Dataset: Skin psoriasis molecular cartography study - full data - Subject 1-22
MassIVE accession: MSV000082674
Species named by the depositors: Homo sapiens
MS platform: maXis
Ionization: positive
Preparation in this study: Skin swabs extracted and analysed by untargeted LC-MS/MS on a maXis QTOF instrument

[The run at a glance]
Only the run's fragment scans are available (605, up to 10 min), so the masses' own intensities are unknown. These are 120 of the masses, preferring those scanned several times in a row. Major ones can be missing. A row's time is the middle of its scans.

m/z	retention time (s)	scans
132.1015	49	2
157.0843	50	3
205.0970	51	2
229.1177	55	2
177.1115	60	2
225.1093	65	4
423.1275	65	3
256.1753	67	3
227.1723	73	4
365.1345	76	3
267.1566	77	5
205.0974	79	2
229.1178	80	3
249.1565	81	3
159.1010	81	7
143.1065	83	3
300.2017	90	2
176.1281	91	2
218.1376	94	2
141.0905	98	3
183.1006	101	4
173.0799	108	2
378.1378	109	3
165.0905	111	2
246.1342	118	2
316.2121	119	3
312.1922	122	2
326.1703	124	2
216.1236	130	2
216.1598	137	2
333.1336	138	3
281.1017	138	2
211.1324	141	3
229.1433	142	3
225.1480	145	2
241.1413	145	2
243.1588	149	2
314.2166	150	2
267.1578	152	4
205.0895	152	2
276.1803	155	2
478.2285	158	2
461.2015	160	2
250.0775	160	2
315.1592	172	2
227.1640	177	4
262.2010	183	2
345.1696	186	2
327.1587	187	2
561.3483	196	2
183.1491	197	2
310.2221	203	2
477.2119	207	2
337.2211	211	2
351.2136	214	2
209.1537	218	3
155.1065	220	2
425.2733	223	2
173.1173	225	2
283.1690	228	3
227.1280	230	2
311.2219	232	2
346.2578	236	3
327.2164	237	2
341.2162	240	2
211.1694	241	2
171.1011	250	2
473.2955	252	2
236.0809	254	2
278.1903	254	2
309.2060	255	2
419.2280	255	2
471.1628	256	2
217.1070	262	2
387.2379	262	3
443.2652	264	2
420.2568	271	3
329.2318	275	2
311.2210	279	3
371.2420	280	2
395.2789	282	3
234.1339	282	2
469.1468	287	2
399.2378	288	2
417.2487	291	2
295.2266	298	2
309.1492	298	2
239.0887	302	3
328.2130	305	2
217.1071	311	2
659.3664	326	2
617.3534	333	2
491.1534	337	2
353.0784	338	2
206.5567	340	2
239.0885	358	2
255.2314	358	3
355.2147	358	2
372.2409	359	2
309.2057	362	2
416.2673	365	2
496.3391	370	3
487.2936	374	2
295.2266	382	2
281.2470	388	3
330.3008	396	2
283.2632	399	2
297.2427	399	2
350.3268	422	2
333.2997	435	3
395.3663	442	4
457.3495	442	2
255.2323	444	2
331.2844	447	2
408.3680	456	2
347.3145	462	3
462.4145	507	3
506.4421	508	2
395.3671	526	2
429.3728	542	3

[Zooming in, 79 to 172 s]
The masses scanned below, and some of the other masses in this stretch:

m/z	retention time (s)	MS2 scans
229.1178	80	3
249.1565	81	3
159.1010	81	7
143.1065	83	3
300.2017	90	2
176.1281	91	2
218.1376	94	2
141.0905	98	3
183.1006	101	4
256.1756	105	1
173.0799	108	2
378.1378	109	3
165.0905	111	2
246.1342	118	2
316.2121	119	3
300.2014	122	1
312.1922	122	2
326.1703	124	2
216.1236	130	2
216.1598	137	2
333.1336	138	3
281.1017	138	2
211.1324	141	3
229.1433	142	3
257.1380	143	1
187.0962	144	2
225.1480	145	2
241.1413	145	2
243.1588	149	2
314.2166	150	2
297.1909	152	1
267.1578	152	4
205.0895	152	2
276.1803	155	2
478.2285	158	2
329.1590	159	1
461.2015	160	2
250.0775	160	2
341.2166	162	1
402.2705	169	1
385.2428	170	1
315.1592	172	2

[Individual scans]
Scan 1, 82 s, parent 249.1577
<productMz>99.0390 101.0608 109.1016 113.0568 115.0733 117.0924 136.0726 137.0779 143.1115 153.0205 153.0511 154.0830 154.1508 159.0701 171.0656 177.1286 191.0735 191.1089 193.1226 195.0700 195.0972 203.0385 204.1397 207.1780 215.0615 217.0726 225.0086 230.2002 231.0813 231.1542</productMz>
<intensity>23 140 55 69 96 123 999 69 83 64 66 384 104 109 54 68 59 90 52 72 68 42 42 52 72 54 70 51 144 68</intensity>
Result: The ion is C12H22N2NaO2+. This ion alone may not settle the call.
Assigned peaks: 109.1016 C8H13+ (loss of C4H9N2NaO2); 113.0568 C4H10NaO2+ (loss of C8H12N2); 136.0726 C6H11NNaO+ (loss of C6H11NO); 154.0830 C6H13NNaO2+ (loss of C6H9N); 193.1226 C12H17O2+

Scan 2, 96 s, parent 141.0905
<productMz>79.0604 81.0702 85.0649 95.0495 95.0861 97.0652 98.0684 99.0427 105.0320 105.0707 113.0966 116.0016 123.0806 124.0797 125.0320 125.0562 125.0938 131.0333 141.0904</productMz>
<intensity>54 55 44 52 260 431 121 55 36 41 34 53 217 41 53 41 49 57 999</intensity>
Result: The ion is C8H13O2+.
Assigned peaks: 81.0702 C6H9+ (loss of C2H4O2); 85.0649 C5H9O+ (loss of C3H4O); 95.0495 C6H7O+ (loss of C2H6O); 95.0861 C7H11+ (loss of CH2O2); 97.0652 C6H9O+ (loss of C2H4O); 105.0707 C8H9+ (loss of 2 H2O); 113.0966 C7H13O+ (loss of CO); 123.0806 C8H11O+ (loss of H2O); 141.0904 C8H13O2+ precursor

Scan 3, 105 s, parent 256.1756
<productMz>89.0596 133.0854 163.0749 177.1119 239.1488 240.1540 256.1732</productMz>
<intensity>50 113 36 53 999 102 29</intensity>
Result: pentaethylene glycol, OCCOCCOCCOCCOCCO; C10H22O6, [M+NH4]+. No standard was run.
Chance of each structure for C10H22O6 [M+NH4]+: pentaethylene glycol, OCCOCCOCCOCCOCCO, p=91%; not listed, p=9%
Assigned peaks: 89.0596 C4H9O2+ (piece *CCOCCO); 133.0854 C6H13O3+ (piece *CCOCCOCCO); 177.1119 C8H17O4+ (piece *CCOCCOCCOCCO); 239.1488 C10H23O6+ (loss of NH3); 256.1732 C10H26NO6+ precursor

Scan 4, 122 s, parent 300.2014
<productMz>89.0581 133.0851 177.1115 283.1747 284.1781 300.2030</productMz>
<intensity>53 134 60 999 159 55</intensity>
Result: Hexaethylene glycol, OCCOCCOCCOCCOCCOCCO; C12H26O7, [M+NH4]+. No standard was run. Likely class: Organooxygen compounds.
Chance of each structure for C12H26O7 [M+NH4]+: Hexaethylene glycol, OCCOCCOCCOCCOCCOCCO, p=96%; not listed, p=4%
Assigned peaks: 133.0851 C6H13O3+ (piece *CCOCCOCCO); 283.1747 C12H27O7+ (loss of NH3); 300.2030 C12H30NO7+ precursor

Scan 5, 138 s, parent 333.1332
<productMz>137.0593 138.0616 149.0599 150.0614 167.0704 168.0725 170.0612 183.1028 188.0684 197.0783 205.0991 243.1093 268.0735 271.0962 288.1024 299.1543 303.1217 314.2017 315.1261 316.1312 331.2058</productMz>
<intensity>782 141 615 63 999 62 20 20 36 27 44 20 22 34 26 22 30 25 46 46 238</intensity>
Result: The ion is C18H21O6+.
Assigned peaks: 137.0593 C8H9O2+ (loss of C10H12O4); 149.0599 C9H9O2+ (loss of C9H12O4); 167.0704 C9H11O3+ (loss of C9H10O3)

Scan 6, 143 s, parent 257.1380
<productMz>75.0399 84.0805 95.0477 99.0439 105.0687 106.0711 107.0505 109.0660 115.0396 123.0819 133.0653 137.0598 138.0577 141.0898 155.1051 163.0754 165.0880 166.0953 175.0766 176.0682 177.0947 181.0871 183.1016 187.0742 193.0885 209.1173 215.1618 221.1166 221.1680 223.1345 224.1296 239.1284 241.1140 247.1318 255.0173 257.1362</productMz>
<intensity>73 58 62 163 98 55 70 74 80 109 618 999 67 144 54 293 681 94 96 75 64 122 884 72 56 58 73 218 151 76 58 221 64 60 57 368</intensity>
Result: Ion C13H21O5+, likely [M+H]+ of C13H20O5; structure open.
Chance of each structure for C13H20O5 [M+H]+: 2-[4-(3-Hydroxypropyl)-2-methoxyphenoxy]-1,3-propanediol, COc1cc(CCCO)ccc1OC(CO)CO, p=17%; not listed, p=83%
Assigned peaks: 99.0439 C5H7O2+ (loss of C8H14O3); 115.0396 C5H7O3+ (loss of C8H14O2); 133.0653 C9H9O+; 137.0598 C8H9O2+ (loss of C5H12O3); 163.0754 C10H11O2+; 183.1016 C10H15O3+ (loss of C3H6O2); 187.0742 C12H11O2+; 209.1173 C12H17O3+ (loss of CH4O2); 221.1166 C13H17O3+ (loss of 2 H2O); 239.1284 C13H19O4+ (loss of H2O); 257.1362 C13H21O5+ precursor

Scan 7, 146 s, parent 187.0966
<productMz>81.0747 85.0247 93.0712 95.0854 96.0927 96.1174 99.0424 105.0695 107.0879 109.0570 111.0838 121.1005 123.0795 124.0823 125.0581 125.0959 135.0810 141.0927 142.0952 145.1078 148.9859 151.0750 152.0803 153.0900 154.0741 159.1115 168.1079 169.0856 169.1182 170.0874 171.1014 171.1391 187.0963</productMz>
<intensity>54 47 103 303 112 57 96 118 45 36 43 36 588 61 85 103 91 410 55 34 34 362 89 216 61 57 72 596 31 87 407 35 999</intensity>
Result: Ion C9H15O4+, likely [M+H]+ of C9H14O4; structure open.
Assigned peaks: 95.0854 C7H11+ (loss of C2H4O4); 105.0695 C8H9+; 123.0795 C8H11O+ (loss of CH2O2 + H2O); 125.0959 C8H13O+ (loss of CH2O3); 151.0750 C9H11O2+ (loss of 2 H2O); 169.0856 C9H13O3+ (loss of H2O); 187.0963 C9H15O4+ precursor

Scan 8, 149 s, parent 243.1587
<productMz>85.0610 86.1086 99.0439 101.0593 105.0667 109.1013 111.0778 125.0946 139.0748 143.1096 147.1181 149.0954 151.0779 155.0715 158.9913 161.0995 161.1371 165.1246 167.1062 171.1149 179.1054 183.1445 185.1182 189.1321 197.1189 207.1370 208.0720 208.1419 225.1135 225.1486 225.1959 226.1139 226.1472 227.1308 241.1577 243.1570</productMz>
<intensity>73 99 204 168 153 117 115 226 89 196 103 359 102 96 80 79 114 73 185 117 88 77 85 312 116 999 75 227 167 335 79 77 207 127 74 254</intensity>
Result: The ion is C13H23O4+.
Assigned peaks: 99.0439 C5H7O2+ (loss of C8H16O2); 101.0593 C5H9O2+ (loss of C8H14O2); 109.1013 C8H13+ (loss of C5H10O4); 139.0748 C8H11O2+ (loss of C5H12O2); 149.0954 C10H13O+; 167.1062 C10H15O2+ (loss of C3H8O2); 207.1370 C13H19O2+ (loss of 2 H2O); 225.1486 C13H21O3+ (loss of H2O); 243.1570 C13H23O4+ precursor

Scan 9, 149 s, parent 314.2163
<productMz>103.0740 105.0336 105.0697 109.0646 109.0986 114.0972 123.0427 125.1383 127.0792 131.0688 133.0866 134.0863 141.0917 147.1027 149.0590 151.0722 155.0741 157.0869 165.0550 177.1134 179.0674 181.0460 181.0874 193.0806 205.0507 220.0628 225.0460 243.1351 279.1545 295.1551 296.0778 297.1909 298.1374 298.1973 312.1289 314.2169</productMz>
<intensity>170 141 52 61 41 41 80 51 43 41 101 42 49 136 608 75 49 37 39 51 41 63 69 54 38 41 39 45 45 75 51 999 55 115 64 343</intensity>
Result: Ion formula probably C13H32NO7+. The call may need more than this one scan.
Chance of each structure for C13H28O7 [M+NH4]+: hexaethylene glycol monomethyl ether, COCCOCCOCCOCCOCCOCCO, p=13%; not listed, p=87%
Assigned peaks: 105.0336 C7H5O+; 105.0697 C8H9+; 109.0646 C7H9O+; 133.0866 C6H13O3+; 141.0917 C8H13O2+; 149.0590 C9H9O2+; 297.1909 C13H29O7+ (loss of NH3); 314.2169 C13H32NO7+ precursor

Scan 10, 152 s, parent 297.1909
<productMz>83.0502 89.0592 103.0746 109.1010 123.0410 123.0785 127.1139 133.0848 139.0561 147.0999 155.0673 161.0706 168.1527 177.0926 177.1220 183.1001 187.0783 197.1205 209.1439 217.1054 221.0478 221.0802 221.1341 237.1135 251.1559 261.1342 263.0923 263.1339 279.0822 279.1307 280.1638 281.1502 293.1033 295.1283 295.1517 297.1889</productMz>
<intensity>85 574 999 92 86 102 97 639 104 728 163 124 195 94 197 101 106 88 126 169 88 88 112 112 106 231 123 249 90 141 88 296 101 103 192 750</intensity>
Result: Ion C13H29O7+, likely [M+H]+ of C13H28O7; structure open.

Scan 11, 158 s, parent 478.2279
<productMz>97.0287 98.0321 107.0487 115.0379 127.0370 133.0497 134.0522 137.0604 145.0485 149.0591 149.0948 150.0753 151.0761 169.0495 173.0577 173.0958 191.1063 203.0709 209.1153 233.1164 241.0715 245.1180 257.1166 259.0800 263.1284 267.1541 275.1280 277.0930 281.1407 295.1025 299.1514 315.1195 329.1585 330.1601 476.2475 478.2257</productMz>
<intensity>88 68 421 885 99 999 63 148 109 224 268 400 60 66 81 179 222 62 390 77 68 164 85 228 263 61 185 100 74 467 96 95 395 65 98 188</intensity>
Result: [M+NH4]+ of C21H32O11; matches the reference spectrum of CC(CCc1ccc(O)cc1)OC1OC(COC2OCC(O)(CO)C2O)C(O)C(O)C1O. Isomers are not excluded.
Assigned peaks: 97.0287 C5H5O2+; 107.0487 C7H7O+; 115.0379 C5H7O3+; 133.0497 C5H9O4+; 145.0485 C6H9O4+; 149.0591 C9H9O2+; 150.0753 C5H12NO4+; 173.0958 C12H13O+; 191.1063 C12H15O2+; 203.0709 C12H11O3+; 233.1164 C14H17O3+; 257.1166 C16H17O3+; 259.0800 C11H15O7+; 295.1025 C11H19O9+ (loss of C10H17NO2); 329.1585 C16H25O7+ (loss of C5H11NO4); 478.2257 C21H36NO11+ precursor

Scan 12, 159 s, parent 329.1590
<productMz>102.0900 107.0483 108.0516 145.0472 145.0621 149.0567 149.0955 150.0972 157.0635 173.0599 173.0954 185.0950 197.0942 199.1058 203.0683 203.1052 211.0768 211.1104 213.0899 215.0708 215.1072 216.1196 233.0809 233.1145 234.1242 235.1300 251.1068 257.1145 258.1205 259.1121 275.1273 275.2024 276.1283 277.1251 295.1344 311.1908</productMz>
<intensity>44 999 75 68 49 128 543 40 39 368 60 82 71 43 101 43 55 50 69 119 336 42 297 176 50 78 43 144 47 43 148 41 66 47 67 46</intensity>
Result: Ion C16H25O7+, likely [M+H]+ of C16H24O7; structure open.
Chance of each structure for C16H24O7 [M+H]+: Rhododendrin, CC(CCc1ccc(O)cc1)OC1OC(CO)C(O)C(O)C1O, p=47%; CC(O)CCc1ccc(OC2OC(CO)C(O)C(O)C2O)cc1, p=10%; not listed, p=43%
Assigned peaks: 107.0483 C7H7O+; 149.0955 C10H13O+ (loss of C6H12O6); 173.0599 C11H9O2+; 173.0954 C12H13O+; 185.0950 C13H13O+; 213.0899 C14H13O2+; 215.0708 C13H11O3+; 215.1072 C14H15O2+; 233.0809 C13H13O4+; 275.1273 C16H19O4+ (loss of 3 H2O)

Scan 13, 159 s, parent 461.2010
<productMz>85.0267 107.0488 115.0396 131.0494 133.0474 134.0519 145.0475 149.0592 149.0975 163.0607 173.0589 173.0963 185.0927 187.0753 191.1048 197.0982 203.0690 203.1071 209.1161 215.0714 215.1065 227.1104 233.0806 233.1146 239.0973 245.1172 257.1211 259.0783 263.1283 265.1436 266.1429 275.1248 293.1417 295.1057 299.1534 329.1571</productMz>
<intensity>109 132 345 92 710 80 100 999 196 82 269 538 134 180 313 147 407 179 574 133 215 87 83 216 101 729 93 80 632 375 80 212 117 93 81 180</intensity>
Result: Comes out with scan 11, and together they fit one molecule, C21H32O11, as [M+NH4]+ there and [M+H]+ here. [M+H]+ of C21H32O11; probably CC(CCc1ccc(O)cc1)OC1OC(COC2OCC(O)(CO)C2O)C(O)C(O)C1O or a near isomer.
Chance of each structure for C21H32O11 [M+H]+: CC(CCc1ccc(O)cc1)OC1OC(COC2OCC(O)(CO)C2O)C(O)C(O)C1O, p=10%; not listed, p=90%
Assigned peaks: 107.0488 C7H7O+; 115.0396 C5H7O3+; 131.0494 C9H7O+; 149.0592 C9H9O2+; 163.0607 C6H11O5+; 173.0589 C11H9O2+; 173.0963 C12H13O+; 187.0753 C12H11O2+; 203.1071 C13H15O2+; 209.1161 C12H17O3+; 215.1065 C14H15O2+; 233.0806 C13H13O4+; 245.1172 C15H17O3+; 263.1283 C15H19O4+ (loss of C6H14O7); 265.1436 C15H21O4+ (loss of C6H12O7)

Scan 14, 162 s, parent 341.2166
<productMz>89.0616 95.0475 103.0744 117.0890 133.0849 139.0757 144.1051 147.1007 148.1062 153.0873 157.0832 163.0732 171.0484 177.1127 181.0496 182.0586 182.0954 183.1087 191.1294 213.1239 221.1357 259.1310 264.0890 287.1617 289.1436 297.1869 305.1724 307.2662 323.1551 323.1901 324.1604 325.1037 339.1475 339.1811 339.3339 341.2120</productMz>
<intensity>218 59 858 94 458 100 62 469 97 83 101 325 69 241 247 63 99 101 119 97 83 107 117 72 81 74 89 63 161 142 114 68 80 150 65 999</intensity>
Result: By mass alone: 139.0757 C8H11O2+.

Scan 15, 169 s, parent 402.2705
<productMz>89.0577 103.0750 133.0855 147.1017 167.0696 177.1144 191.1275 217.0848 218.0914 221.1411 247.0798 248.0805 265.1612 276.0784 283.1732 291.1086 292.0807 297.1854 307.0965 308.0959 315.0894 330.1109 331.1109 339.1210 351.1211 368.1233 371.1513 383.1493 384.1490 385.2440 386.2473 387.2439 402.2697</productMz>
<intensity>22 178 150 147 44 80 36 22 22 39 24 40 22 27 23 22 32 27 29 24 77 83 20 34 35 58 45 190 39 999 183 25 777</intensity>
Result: Ion C17H40NO9+, likely [M+NH4]+ of C17H36O9; structure open.
Chance of each structure for C17H36O9 [M+NH4]+: COCCOCCOCCOCCOCCOCCOCCOCCO, p=53%; not listed, p=47%
Assigned peaks: 103.0750 C5H11O2+; 133.0855 C6H13O3+; 147.1017 C7H15O3+; 167.0696 C9H11O3+; 385.2440 C17H37O9+ (loss of NH3); 402.2697 C17H40NO9+ precursor

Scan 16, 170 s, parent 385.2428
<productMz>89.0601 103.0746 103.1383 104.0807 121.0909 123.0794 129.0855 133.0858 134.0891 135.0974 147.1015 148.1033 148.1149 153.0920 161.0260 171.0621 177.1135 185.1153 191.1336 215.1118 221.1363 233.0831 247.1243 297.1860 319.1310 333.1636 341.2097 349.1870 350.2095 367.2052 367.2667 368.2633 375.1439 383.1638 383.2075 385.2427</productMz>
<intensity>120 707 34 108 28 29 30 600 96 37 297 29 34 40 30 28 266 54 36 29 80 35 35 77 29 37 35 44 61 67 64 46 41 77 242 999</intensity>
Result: Comes out with scan 15, and the two masses fit one molecule, C17H36O9, as [M+NH4]+ there and [M+H]+ here. That would make the ion C17H37O9+.
Chance of each structure for C17H36O9 [M+H]+: COCCOCCOCCOCCOCCOCCOCCOCCO, p=48%; not listed, p=52%
Assigned peaks: 89.0601 C4H9O2+; 103.0746 C5H11O2+; 123.0794 C8H11O+; 133.0858 C6H13O3+; 147.1015 C7H15O3+; 385.2427 C17H37O9+ precursor

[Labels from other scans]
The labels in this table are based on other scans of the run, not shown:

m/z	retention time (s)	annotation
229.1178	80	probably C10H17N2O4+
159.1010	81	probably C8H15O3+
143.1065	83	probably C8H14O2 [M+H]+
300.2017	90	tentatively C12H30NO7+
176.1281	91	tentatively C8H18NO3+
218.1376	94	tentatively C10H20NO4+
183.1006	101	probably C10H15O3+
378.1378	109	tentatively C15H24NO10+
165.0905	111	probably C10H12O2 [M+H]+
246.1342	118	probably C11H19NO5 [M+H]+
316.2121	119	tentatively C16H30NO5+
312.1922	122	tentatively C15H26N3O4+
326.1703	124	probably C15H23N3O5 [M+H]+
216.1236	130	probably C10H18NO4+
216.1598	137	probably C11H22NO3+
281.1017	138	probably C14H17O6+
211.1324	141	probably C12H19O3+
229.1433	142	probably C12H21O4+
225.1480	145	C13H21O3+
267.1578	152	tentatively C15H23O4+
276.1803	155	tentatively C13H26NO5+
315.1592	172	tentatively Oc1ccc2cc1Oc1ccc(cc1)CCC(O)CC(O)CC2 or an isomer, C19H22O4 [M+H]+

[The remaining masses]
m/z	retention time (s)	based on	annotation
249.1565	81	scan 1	probably C12H22N2NaO2+
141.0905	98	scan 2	C8H13O2+
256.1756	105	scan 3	pentaethylene glycol, C10H22O6 [M+NH4]+, usually a lab contaminant
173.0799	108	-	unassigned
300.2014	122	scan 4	Hexaethylene glycol, C12H26O7 [M+NH4]+, usually a lab contaminant
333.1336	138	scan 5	C18H21O6+
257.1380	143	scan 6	probably C13H20O5 [M+H]+
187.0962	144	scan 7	probably C9H14O4 [M+H]+
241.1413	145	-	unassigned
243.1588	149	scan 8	C13H23O4+
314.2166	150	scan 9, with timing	probably [M+NH4]+ of the molecule that gives 297.1909 (C13H28O7), in a PEG-type series, so probably a contaminant
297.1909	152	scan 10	probably C13H28O7 [M+H]+, in a PEG-type series, so probably a contaminant
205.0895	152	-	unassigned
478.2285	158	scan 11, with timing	probably [M+NH4]+ of the molecule that gives 461.2015 (C21H32O11)
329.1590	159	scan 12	probably C16H24O7 [M+H]+
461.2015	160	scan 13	likely CC(CCc1ccc(O)cc1)OC1OC(COC2OCC(O)(CO)C2O)C(O)C(O)C1O or an isomer, C21H32O11 [M+H]+
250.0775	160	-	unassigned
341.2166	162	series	probably an ethoxylated polymer, in a series 44.026 Da apart in neutral mass
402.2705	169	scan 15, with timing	probably [M+NH4]+ of the molecule that gives 385.2428 (C17H36O9), in a PEG-type series, so probably a contaminant
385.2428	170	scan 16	probably C17H36O9 [M+H]+, in a PEG-type series, so probably a contaminant

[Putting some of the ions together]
- At 152 s, 2 masses probably come from one molecule, C13H28O7, in a PEG-type series, so probably a contaminant: 297.1909 [M+H]+ and 314.2166 [M+NH4]+.
- At 160 s, 2 masses probably come from one molecule, likely CC(CCc1ccc(O)cc1)OC1OC(COC2OCC(O)(CO)C2O)C(O)C(O)C1O or an isomer (C21H32O11): 461.2015 [M+H]+ and 478.2285 [M+NH4]+.
- At 170 s, 2 masses probably come from one molecule, C17H36O9, in a PEG-type series, so probably a contaminant: 385.2428 [M+H]+ and 402.2705 [M+NH4]+.